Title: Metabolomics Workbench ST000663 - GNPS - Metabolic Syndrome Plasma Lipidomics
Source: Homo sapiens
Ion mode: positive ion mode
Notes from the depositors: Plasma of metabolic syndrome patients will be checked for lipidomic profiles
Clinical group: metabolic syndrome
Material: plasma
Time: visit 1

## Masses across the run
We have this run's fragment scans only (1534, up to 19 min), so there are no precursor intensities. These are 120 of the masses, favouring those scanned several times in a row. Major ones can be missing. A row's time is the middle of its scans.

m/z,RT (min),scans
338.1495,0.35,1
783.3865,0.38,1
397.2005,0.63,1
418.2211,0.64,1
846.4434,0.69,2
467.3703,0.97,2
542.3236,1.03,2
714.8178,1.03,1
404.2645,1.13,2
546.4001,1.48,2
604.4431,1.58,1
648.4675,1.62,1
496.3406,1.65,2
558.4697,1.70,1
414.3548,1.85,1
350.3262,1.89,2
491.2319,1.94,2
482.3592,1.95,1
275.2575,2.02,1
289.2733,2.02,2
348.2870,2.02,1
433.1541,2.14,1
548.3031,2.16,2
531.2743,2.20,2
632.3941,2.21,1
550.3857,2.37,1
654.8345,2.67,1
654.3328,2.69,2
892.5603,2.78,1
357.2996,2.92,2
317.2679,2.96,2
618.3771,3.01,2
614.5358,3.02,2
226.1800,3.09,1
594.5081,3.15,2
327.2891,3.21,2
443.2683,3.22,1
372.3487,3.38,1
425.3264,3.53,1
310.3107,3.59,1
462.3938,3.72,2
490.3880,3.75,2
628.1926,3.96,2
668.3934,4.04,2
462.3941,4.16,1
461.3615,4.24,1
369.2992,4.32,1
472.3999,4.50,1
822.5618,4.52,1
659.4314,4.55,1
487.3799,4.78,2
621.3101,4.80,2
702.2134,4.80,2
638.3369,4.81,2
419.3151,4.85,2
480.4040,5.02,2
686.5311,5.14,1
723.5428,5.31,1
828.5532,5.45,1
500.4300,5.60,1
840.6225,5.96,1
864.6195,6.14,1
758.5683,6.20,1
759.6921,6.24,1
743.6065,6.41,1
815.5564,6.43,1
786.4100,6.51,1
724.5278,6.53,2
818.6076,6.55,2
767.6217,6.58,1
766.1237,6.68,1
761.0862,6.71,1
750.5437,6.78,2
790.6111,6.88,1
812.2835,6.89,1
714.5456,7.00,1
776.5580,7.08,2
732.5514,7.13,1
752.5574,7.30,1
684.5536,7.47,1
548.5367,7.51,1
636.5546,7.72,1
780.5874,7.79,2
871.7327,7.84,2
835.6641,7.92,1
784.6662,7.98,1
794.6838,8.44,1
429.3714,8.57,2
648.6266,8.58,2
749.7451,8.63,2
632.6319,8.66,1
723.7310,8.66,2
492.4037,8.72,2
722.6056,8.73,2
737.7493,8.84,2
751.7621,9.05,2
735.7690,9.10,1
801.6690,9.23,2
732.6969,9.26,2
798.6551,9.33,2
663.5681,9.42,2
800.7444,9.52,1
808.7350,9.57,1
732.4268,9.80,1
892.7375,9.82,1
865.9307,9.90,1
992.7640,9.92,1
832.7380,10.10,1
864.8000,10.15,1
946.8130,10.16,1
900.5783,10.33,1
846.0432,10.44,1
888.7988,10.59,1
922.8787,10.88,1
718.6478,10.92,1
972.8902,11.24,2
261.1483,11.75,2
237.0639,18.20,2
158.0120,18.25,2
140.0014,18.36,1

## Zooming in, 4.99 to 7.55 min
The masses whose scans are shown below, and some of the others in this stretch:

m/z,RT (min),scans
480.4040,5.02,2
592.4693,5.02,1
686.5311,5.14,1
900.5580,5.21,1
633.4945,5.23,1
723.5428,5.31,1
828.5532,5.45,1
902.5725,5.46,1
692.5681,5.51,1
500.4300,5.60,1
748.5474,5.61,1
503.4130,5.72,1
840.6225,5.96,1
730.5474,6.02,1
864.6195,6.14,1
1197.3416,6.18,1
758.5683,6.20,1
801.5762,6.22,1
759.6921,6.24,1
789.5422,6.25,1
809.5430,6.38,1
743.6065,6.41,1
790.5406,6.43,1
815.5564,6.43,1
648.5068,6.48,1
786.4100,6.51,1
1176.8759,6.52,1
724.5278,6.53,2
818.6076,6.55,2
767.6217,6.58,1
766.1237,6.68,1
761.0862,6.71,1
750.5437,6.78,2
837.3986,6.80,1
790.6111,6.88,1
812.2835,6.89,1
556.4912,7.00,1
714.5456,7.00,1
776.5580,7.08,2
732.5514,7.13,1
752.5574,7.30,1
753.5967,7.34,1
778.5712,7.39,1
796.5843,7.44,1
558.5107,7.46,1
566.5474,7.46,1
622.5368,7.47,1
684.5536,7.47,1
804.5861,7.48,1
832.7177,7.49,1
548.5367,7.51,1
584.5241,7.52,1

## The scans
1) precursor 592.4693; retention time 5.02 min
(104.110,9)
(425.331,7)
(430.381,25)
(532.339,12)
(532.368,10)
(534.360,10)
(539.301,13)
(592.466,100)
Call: Ion formula probably C32H67NO6P+.

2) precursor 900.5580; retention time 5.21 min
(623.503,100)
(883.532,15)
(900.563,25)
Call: Ion C47H83NO13P+, likely [M+NH4]+ of C47H79O13P; structure open. Confidence 0.90. Likely class: Glycerophospholipids.
Annotated peaks: 900.563 C47H83NO13P+ (precursor); 883.532 C47H80O13P+

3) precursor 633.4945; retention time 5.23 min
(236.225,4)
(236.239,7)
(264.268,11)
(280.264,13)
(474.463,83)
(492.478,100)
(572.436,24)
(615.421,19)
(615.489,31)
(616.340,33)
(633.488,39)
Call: Likely the lipid PE-Cer 32:1;O2 (C34H69N2O6P, [M+H]+). Confidence 0.78.
Annotated peaks: 615.489 C34H68N2O5P+; 492.478 C32H62NO2+; 280.264 C18H34NO+; 264.268 C18H34N+; 236.239 C16H30N+

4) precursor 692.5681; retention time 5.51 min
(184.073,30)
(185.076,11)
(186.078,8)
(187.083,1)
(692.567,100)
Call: Ranked ion formulas (unconfirmed): C37H79N3O6P+, score 0.14. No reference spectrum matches.

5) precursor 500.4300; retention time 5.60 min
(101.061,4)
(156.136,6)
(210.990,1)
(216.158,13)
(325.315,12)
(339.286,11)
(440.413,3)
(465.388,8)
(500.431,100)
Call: Ion formula probably C29H58NO5+.

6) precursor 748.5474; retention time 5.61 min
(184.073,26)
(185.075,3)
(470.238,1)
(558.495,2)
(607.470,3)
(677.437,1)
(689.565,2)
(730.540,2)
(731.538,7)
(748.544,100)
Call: Ion C40H79NO9P+, likely [M+H]+ of C40H78NO9P; structure open. Confidence 0.81. Likely class: Glycerophospholipids.
Annotated peaks: 748.544 C40H79NO9P+ (precursor); 730.540 C40H77NO8P+; 607.470 C33H68O7P+; 184.073 C5H15NO4P+

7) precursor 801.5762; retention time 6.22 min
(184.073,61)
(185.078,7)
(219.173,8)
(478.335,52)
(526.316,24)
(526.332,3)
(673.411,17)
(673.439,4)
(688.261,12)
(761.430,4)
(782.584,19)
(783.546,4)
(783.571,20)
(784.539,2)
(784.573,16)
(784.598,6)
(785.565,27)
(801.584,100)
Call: Ion formula probably C43H82N2O9P+.

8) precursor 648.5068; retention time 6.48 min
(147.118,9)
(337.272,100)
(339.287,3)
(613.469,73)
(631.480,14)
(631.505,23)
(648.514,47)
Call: Mass differences fit NH3 to 631.480, H2O + NH3 to 613.469. By mass alone: 147.118 C11H15+. Ranked ion formulas (unconfirmed): C35H70NO9+, score 0.13. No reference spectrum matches.

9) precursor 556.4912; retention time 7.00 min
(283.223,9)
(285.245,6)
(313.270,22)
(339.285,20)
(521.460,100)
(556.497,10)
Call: Ion C33H66NO5+, likely [M+NH4]+ of C33H62O5; structure open. Confidence 0.86. Likely class: Glycerolipids.
Annotated peaks: 556.497 C33H66NO5+ (precursor); 521.460 C33H61O4+

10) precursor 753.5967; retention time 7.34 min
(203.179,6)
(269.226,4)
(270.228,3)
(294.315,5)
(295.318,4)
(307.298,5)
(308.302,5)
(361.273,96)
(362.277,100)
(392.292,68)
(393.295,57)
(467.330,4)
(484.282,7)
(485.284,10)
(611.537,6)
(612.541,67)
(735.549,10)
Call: Ranked ion formulas (unconfirmed): C43H81N2O8+, score 0.12. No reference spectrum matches.

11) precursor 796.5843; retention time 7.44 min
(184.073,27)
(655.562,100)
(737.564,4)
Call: Composition C45H83NO8P+; not identified further. Confidence 1.00. Likely class: Glycerophospholipids.
Annotated peaks: 184.073 C5H15NO4P+

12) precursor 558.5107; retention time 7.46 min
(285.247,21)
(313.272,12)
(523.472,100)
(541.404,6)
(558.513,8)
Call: Composition C33H68NO5+; not identified further. Confidence 1.00. Likely class: Glycerolipids.
Annotated peaks: 558.513 C33H68NO5+ (precursor); 523.472 C33H63O4+; 313.272 C19H37O3+; 285.247 C20H31N+•

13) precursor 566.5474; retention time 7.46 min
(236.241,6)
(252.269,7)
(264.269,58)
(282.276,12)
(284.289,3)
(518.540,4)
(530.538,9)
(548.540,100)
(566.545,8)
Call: Lipid Cer 18:1;O2/18:0 (C36H71NO3, [M+H]+), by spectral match. Compound class: ceramide.
Annotated peaks: 566.545 C36H72NO3+ (precursor); 548.540 C36H70NO2+; 264.269 C18H34N+; 252.269 C17H34N+

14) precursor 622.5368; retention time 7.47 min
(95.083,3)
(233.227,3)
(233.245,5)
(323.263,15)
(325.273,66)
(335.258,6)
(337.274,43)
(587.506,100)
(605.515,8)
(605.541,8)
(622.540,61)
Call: Level 3: DG 17:1_18:2 | C38H68O5 | [M+NH4]+. Chain lengths come from the fragments; sn-positions and double-bond positions are open.
Annotated peaks: 622.540 C38H72NO5+ (precursor); 605.515 C38H69O5+; 587.506 C38H67O4+; 337.274 C21H37O3+; 335.258 C21H35O3+; 325.273 C20H37O3+; 323.263 C23H33N+•

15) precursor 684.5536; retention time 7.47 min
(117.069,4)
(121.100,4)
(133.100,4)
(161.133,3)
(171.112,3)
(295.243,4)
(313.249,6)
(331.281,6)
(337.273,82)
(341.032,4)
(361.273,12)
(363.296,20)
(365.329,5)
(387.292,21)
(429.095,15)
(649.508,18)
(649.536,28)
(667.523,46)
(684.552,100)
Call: Composition C43H74NO5+; not identified further. Confidence 1.00. Likely class: Glycerolipids.
Annotated peaks: 684.552 C43H74NO5+ (precursor); 387.292 C25H39O3+; 361.273 C23H37O3+; 337.273 C21H37O3+; 295.243 C22H31+; 133.100 C10H13+; 121.100 C9H13+; 117.069 C9H9+

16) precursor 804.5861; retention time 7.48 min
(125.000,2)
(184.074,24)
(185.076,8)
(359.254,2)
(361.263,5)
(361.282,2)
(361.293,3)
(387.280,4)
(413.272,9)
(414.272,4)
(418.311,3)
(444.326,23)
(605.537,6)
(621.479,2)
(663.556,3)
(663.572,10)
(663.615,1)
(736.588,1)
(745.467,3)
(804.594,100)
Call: Level 4: C47H83NO7P+.
Annotated peaks: 804.594 C47H83NO7P+ (precursor); 663.572 C45H75O3+; 444.326 C24H47NO4P+; 184.074 C5H15NO4P+; 125.000 C2H6O4P+

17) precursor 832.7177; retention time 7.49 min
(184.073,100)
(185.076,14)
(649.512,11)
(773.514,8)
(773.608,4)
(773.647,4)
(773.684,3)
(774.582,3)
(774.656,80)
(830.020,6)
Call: Ion C48H99NO7P+, likely [M+H]+ of C48H98NO7P; structure open. This scan alone may not settle the call. Confidence 0.84.
Annotated peaks: 773.647 C45H90O7P+; 184.073 C5H15NO4P+

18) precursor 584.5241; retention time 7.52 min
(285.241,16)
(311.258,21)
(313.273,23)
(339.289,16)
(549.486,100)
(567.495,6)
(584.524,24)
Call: Lipid: DG 32:1 (C35H66O5, [M+NH4]+).
Annotated peaks: 584.524 C35H70NO5+ (precursor); 567.495 C35H67O5+; 549.486 C35H65O4+; 339.289 C21H39O3+; 313.273 C19H37O3+; 311.258 C19H35O3+; 285.241 C17H33O3+

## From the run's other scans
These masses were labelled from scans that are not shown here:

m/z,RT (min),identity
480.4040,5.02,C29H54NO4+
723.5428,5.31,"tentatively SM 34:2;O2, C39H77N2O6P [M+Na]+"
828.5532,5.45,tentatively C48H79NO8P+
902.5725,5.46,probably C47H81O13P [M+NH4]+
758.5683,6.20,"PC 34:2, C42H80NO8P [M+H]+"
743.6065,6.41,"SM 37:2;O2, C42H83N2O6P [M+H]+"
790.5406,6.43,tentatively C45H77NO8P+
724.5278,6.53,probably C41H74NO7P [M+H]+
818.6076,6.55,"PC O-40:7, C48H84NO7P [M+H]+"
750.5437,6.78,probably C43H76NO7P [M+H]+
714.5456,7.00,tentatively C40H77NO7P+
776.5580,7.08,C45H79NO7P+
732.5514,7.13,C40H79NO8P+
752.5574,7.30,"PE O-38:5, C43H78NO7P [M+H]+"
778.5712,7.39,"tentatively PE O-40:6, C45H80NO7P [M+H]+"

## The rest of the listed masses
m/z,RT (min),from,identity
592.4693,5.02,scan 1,tentatively C32H67NO6P+
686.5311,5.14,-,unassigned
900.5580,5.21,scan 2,probably C47H79O13P [M+NH4]+
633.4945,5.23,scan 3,"likely PE-Cer 32:1;O2, C34H69N2O6P [M+H]+"
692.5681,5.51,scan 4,unassigned
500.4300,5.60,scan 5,tentatively C29H58NO5+
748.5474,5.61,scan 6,probably C40H78NO9P [M+H]+
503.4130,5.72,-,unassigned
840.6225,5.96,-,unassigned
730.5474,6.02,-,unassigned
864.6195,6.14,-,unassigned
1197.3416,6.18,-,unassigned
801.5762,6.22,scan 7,tentatively C43H82N2O9P+
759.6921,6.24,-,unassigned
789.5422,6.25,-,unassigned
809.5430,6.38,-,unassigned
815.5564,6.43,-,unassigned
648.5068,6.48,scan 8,unassigned
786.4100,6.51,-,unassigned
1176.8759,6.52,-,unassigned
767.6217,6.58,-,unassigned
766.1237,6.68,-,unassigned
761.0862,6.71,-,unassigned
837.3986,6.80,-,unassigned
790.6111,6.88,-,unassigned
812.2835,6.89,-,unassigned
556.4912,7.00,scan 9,probably C33H62O5 [M+NH4]+
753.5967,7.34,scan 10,unassigned
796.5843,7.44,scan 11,C45H83NO8P+
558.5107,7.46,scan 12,C33H68NO5+
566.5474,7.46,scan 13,"putatively Cer 18:1;O2/18:0, C36H71NO3 [M+H]+"
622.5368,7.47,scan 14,"DG 17:1_18:2, C38H68O5 [M+NH4]+"
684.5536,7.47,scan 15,C43H74NO5+
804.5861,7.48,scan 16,C47H83NO7P+
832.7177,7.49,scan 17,probably C48H98NO7P [M+H]+
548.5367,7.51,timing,probably [M+H-H2O]+ of the molecule that gives 566.5474 (putatively Cer 18:1;O2/18:0)
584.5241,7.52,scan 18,"DG 32:1, C35H66O5 [M+NH4]+"

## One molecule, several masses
- At 7.46 min, 2 masses probably come from one molecule, putatively Cer 18:1;O2/18:0 (C36H71NO3): 566.5474 [M+H]+ and 548.5367 [M+H-H2O]+.